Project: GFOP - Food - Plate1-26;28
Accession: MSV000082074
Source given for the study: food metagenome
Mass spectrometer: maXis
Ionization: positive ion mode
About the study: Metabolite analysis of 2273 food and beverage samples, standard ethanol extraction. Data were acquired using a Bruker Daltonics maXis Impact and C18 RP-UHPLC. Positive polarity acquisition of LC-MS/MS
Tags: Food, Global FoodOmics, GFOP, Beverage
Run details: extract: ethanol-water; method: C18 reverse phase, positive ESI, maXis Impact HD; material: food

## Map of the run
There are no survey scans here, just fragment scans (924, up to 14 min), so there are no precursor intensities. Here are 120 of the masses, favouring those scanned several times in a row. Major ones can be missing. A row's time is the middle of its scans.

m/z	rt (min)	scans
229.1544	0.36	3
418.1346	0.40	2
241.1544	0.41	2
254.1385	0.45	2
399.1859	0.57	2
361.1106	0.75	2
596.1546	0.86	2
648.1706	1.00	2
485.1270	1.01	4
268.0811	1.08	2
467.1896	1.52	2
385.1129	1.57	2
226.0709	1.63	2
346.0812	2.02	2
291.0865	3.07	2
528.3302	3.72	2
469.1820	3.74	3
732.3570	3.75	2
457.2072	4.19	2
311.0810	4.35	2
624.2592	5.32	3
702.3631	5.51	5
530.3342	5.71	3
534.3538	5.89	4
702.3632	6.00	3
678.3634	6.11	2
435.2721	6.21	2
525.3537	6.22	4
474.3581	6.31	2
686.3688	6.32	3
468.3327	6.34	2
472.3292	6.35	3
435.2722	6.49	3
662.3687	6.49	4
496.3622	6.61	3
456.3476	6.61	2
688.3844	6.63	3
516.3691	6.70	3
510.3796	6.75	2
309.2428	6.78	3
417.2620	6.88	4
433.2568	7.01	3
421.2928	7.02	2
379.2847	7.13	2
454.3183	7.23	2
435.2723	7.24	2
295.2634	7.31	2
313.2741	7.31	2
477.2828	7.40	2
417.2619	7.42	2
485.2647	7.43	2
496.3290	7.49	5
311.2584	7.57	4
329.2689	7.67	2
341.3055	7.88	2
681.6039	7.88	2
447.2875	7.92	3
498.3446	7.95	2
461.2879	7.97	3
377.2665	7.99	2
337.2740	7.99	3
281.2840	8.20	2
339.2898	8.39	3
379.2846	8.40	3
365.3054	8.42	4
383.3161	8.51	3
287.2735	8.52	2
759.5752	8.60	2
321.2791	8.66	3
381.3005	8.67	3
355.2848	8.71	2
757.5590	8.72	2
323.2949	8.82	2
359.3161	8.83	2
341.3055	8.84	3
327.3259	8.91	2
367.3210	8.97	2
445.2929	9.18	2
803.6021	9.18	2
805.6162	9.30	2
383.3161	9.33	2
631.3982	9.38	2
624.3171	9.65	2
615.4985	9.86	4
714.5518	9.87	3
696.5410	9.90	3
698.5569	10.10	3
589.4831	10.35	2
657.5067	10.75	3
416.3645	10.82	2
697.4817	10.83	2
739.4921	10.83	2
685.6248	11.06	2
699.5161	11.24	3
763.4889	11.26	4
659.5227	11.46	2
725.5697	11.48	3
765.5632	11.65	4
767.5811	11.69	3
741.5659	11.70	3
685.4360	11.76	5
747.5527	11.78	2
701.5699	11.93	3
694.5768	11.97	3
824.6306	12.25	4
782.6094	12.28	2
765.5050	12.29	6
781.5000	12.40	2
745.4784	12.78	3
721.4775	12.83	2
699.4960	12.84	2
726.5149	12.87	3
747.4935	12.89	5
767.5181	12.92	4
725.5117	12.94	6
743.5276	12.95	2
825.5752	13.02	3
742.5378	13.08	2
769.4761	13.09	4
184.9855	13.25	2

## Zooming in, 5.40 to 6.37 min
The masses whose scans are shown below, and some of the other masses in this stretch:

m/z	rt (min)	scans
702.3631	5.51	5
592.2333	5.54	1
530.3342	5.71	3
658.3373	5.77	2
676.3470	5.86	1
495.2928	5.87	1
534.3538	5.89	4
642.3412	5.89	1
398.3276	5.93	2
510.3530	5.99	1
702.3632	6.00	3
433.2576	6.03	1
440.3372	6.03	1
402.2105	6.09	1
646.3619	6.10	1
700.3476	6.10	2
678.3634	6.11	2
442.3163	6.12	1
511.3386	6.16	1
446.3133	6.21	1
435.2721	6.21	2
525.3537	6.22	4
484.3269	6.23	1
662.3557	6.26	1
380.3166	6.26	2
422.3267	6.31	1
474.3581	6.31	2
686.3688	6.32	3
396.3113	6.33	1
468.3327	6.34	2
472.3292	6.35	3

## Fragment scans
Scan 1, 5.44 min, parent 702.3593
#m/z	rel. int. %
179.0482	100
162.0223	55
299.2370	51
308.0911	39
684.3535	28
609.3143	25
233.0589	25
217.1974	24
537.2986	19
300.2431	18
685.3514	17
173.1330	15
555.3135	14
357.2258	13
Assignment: Low-mass fragments fit 173.1330 C13H17+.

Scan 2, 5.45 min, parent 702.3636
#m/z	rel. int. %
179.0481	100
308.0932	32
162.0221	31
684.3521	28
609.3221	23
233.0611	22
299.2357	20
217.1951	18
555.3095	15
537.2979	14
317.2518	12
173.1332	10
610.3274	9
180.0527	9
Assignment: Formula C40H46F3N5O3 ([M+H]+), rings plus double bonds: 19. No structure assigned.
Fragment ions: 217.1951 C16H25+; 299.2357 C19H29N3+•; 308.0932 C19H10N5+; 317.2518 C16H31F2N4+; 609.3221 C38H40F3N4+ (C2H7NO3 lost); 684.3521 C40H45F3N5O2+ (H2O lost)

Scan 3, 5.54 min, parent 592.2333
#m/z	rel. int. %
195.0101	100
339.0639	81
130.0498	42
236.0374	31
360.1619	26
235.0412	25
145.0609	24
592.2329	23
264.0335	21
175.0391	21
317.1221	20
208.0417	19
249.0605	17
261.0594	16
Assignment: Low-mass fragments fit 145.0609 C5H9N2O3+, 130.0498 C5H8NO3+.

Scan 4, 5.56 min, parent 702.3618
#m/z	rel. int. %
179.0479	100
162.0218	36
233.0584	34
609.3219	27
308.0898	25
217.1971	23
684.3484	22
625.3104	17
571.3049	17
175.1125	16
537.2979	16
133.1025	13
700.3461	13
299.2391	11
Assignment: No confident match or formula.

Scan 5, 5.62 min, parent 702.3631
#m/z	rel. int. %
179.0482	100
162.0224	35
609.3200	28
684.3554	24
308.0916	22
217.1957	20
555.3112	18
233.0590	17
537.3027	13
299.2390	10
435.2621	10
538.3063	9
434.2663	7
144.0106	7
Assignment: Neutral losses: H2O to 684.3554.

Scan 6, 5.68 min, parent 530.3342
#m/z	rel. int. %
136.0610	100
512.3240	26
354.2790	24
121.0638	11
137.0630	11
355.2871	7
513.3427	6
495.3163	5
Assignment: Neutral losses: H2O to 512.3240.

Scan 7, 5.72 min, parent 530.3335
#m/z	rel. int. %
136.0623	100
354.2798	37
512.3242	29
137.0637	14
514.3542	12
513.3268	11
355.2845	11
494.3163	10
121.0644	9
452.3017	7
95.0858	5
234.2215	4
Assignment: Neutral losses: H2O to 512.3242. Low-mass fragments fit 136.0623 C5H6N5+. Often a marker: 136.0623 (protonated adenine); isomers are possible. Tentative formulas, best first: C28H44N5O5+ 0.20.

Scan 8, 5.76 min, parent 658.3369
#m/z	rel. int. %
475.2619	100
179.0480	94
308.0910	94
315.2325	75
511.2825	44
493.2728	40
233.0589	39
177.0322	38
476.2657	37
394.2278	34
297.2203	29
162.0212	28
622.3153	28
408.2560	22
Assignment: C31H52N3O10S+; most likely C31H51N3O10S as [M+H]+. No structure assigned.
Fragment ions: 297.2203 C19H27N3+•; 308.0910 C10H18N3O6S+; 315.2325 C21H31O2+; 394.2278 C18H36NO6S+; 408.2560 C23H38NO3S+; 622.3153 C31H48N3O8S+ (2 H2O lost)

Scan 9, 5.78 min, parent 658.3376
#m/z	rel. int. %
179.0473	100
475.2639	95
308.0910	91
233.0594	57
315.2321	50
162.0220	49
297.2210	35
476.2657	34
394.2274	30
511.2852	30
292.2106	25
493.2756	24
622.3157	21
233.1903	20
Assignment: C31H52N3O10S+; most likely C31H51N3O10S as [M+H]+. No structure assigned. Class: Carboxylic acids and derivatives.
Fragment ions: 162.0220 C5H8NO3S+; 233.1903 C16H25O+; 292.2106 C18H30NS+; 297.2210 C21H29O+; 308.0910 C10H18N3O6S+; 315.2321 C21H31O2+; 394.2274 C18H36NO6S+; 475.2639 C26H39N2O4S+; 511.2852 C26H43N2O6S+; 622.3157 C31H48N3O8S+ (2 H2O lost)

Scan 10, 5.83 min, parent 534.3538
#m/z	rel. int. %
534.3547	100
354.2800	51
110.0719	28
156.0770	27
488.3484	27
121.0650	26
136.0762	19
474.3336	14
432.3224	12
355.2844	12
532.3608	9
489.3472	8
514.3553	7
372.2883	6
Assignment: Neutral losses: CH2O2 to 488.3484, C2H4O2 to 474.3336. Tentative formulas, best first: C29H48N3O6+ 0.71. Top candidate: [M+H]+ of C29H47N3O6. If C29H48N3O6+: peaks explained: 488.3484 C28H46N3O4+, 474.3336 C27H44N3O4+, 432.3224 C25H42N3O3+, 354.2800 C24H36NO+, 156.0770 C6H10N3O2+, 136.0762 C8H10NO+, 121.0650 C8H9O+, 110.0719 C5H8N3+.

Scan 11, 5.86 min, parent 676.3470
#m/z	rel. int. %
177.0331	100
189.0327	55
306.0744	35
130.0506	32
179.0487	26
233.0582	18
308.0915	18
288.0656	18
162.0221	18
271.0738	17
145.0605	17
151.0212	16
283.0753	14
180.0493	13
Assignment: Low-mass fragments fit 145.0605 C5H9N2O3+, 130.0506 C5H8NO3+.

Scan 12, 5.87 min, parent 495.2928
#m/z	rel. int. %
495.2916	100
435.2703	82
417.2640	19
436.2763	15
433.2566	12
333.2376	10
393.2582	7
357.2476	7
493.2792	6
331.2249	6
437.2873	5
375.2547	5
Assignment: C25H44NaO8+; most likely C25H44O8 as [M+Na]+. No structure assigned.

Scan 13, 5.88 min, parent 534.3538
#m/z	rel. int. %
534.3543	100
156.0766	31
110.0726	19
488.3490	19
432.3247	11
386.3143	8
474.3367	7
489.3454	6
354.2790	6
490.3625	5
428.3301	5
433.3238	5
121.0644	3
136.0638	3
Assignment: Neutral losses: CH2O2 to 488.3490. Tentative formulas, best first: C29H48N3O6+ 0.65. Top candidate: [M+H]+ of C29H47N3O6. If C29H48N3O6+: peaks explained: 488.3490 C28H46N3O4+, 354.2790 C24H36NO+, 156.0766 C6H10N3O2+, 121.0644 C8H9O+.

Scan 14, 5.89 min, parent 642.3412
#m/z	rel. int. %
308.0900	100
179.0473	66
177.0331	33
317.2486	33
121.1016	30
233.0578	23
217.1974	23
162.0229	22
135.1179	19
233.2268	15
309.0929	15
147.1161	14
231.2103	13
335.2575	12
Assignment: Low-mass fragments fit 121.1016 C9H13+.

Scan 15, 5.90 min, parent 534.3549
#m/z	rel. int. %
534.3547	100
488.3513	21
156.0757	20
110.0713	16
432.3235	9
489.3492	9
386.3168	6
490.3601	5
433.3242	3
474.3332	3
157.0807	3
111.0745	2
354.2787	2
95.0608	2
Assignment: Neutral losses: CH2O2 to 488.3513, C2H4O2 to 474.3332. Low-mass fragments fit 110.0713 C5H8N3+, 95.0608 C5H7N2+. Often a marker: 110.0713 (histidine immonium); isomers are possible.

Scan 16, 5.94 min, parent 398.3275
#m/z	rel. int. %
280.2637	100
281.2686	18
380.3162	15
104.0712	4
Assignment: Tentative composition C23H44NO4+.
Fragment ions: 104.0712 C4H10NO2+; 280.2637 C18H34NO+; 380.3162 C23H42NO3+ (H2O lost)

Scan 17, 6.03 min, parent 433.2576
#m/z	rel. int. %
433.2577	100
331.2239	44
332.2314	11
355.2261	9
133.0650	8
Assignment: C23H38NaO6+; most likely C23H38O6 as [M+Na]+. No structure assigned. This scan alone may not settle the call.
Fragment ions: 133.0650 C9H9O+; 331.2239 C19H32NaO3+; 433.2577 C23H38NaO6+ (precursor)

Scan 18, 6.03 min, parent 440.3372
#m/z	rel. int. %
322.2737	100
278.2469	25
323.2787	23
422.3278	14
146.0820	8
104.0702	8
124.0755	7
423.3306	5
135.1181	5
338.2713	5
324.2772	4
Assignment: Tentative composition C25H46NO5+.
Fragment ions: 104.0702 C4H10NO2+; 124.0755 C7H10NO+; 135.1181 C10H15+; 146.0820 C6H12NO3+; 322.2737 C20H36NO2+; 422.3278 C25H44NO4+ (H2O lost)

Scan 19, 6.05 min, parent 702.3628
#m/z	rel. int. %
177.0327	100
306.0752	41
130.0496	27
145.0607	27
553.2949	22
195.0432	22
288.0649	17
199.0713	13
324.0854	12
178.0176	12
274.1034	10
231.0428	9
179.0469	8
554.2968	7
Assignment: Low-mass fragments fit 145.0607 C5H9N2O3+, 130.0496 C5H8NO3+.

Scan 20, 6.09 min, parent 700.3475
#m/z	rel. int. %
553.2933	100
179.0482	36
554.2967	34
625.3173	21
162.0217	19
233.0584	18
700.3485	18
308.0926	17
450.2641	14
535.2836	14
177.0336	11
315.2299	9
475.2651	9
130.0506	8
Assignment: Neutral losses: C2H5NO2 to 625.3173. Low-mass fragments fit 130.0506 C5H8NO3+.

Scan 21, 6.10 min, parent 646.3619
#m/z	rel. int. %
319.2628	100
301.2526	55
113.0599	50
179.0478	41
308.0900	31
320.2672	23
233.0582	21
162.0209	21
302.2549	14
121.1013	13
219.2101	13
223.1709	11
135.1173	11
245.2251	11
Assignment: Low-mass fragments fit 135.1173 C10H15+, 121.1013 C9H13+, 113.0599 C6H9O2+.

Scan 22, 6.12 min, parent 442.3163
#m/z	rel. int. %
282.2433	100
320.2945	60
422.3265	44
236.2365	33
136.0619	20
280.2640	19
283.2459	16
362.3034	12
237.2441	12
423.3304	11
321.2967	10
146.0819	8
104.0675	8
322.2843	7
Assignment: Tentative composition C24H44NO6+. Another ion of the same compound would help confirm this.
Fragment ions: 146.0819 C6H12NO3+; 280.2640 C18H34NO+; 282.2433 C17H32NO2+; 320.2945 C21H38NO+

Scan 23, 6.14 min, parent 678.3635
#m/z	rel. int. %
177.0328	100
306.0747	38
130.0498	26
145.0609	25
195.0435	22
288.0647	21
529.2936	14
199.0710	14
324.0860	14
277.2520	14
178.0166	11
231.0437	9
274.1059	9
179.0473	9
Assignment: Low-mass fragments fit 145.0609 C5H9N2O3+, 130.0498 C5H8NO3+.

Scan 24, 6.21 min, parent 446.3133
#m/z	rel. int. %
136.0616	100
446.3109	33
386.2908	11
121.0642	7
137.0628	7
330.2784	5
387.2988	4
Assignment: Not annotated.

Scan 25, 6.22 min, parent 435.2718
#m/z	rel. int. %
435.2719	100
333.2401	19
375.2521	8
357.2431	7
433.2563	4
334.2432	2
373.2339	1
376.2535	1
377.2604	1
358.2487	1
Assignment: C23H40NaO6+; most likely C23H40O6 as [M+Na]+. No structure assigned.
Fragment ions: 333.2401 C19H34NaO3+; 357.2431 C23H33O3+; 375.2521 C21H36NaO4+ (C2H4O2 lost); 435.2719 C23H40NaO6+ (precursor)

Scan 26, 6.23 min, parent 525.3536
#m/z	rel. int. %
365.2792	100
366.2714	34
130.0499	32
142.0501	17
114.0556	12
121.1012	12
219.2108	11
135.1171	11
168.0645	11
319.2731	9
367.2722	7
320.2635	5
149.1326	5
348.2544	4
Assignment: Low-mass fragments fit 142.0501 C6H8NO3+, 135.1171 C10H15+, 130.0499 C5H8NO3+, 121.1012 C9H13+, 114.0556 C5H8NO2+.

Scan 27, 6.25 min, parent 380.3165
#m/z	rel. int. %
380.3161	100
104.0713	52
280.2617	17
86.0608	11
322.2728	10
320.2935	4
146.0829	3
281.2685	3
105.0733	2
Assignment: Low-mass fragments fit 104.0713 C4H10NO2+, 86.0608 C4H8NO+.

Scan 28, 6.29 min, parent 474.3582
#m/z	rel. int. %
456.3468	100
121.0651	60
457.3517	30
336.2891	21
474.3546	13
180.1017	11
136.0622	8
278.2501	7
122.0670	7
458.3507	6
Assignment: Composition C29H48NO4+; not identified further.
Fragment ions: 121.0651 C8H9O+; 180.1017 C10H14NO2+; 336.2891 C21H38NO2+; 456.3468 C29H46NO3+ (H2O lost); 474.3546 C29H48NO4+ (precursor)

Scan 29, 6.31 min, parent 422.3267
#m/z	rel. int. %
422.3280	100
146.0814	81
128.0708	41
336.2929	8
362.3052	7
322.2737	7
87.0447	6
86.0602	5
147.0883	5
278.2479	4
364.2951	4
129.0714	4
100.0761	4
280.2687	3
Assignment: Tentative composition C25H44NO4+.
Fragment ions: 86.0602 C4H8NO+; 87.0447 C4H7O2+; 100.0761 C5H10NO+; 128.0708 C6H10NO2+; 146.0814 C6H12NO3+; 278.2479 C18H32NO+; 322.2737 C20H36NO2+; 362.3052 C23H40NO2+ (C2H4O2 lost); 422.3280 C25H44NO4+ (precursor)

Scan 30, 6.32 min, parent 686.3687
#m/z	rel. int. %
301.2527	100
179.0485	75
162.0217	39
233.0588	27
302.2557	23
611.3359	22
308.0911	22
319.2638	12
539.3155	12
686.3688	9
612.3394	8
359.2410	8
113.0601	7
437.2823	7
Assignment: C33H56N3O10S+; most likely C33H55N3O10S as [M+H]+. No structure assigned. Class: Carboxylic acids and derivatives.
Fragment ions: 113.0601 C6H9O2+; 162.0217 C5H8NO3S+; 179.0485 C5H11N2O3S+; 301.2527 C21H33O+; 319.2638 C21H35O2+; 359.2410 C23H35OS+; 539.3155 C28H47N2O6S+; 611.3359 C31H51N2O8S+ (C2H5NO2 lost); 686.3688 C33H56N3O10S+ (precursor)

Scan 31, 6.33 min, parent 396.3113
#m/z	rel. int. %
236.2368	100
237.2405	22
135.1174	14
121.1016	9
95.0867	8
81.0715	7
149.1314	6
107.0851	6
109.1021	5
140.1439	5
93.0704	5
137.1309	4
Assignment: Composition C23H42NO4+; not identified further.
Fragment ions: 93.0704 C7H9+; 95.0867 C7H11+; 107.0851 C8H11+; 109.1021 C8H13+; 121.1016 C9H13+; 135.1174 C10H15+; 140.1439 C9H18N+; 236.2368 C16H30N+

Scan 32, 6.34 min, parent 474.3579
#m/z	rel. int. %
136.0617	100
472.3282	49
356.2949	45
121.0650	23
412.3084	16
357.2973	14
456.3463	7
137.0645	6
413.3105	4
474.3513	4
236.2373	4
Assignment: Tentative composition C29H48NO4+.
Fragment ions: 121.0650 C8H9O+; 136.0617 C4H10NO4+; 236.2373 C16H30N+; 356.2949 C24H38NO+; 456.3463 C29H46NO3+ (H2O lost)

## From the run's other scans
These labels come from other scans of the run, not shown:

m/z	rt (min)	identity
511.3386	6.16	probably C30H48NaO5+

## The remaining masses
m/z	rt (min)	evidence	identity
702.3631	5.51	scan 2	probably C40H46F3N5O3 [M+H]+
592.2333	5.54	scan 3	unknown
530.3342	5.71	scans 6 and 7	unknown
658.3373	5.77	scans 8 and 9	probably C31H51N3O10S [M+H]+
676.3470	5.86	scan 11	unknown
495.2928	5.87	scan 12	probably C25H44O8 [M+Na]+
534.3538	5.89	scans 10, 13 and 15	unknown
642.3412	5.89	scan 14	unknown
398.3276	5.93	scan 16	tentatively C23H44NO4+
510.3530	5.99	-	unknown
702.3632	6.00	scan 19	unknown
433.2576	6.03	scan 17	probably C23H38O6 [M+Na]+
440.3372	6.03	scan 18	tentatively C25H46NO5+
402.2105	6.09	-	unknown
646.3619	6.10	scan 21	unknown
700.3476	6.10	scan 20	unknown
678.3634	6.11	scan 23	unknown
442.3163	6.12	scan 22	tentatively C24H44NO6+
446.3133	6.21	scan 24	unknown
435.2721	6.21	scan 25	probably C23H40O6 [M+Na]+
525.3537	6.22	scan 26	unknown
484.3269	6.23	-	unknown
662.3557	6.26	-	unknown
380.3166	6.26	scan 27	unknown
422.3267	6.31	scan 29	tentatively C25H44NO4+
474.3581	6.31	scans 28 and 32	C29H48NO4+
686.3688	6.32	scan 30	probably C33H55N3O10S [M+H]+
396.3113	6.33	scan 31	C23H42NO4+
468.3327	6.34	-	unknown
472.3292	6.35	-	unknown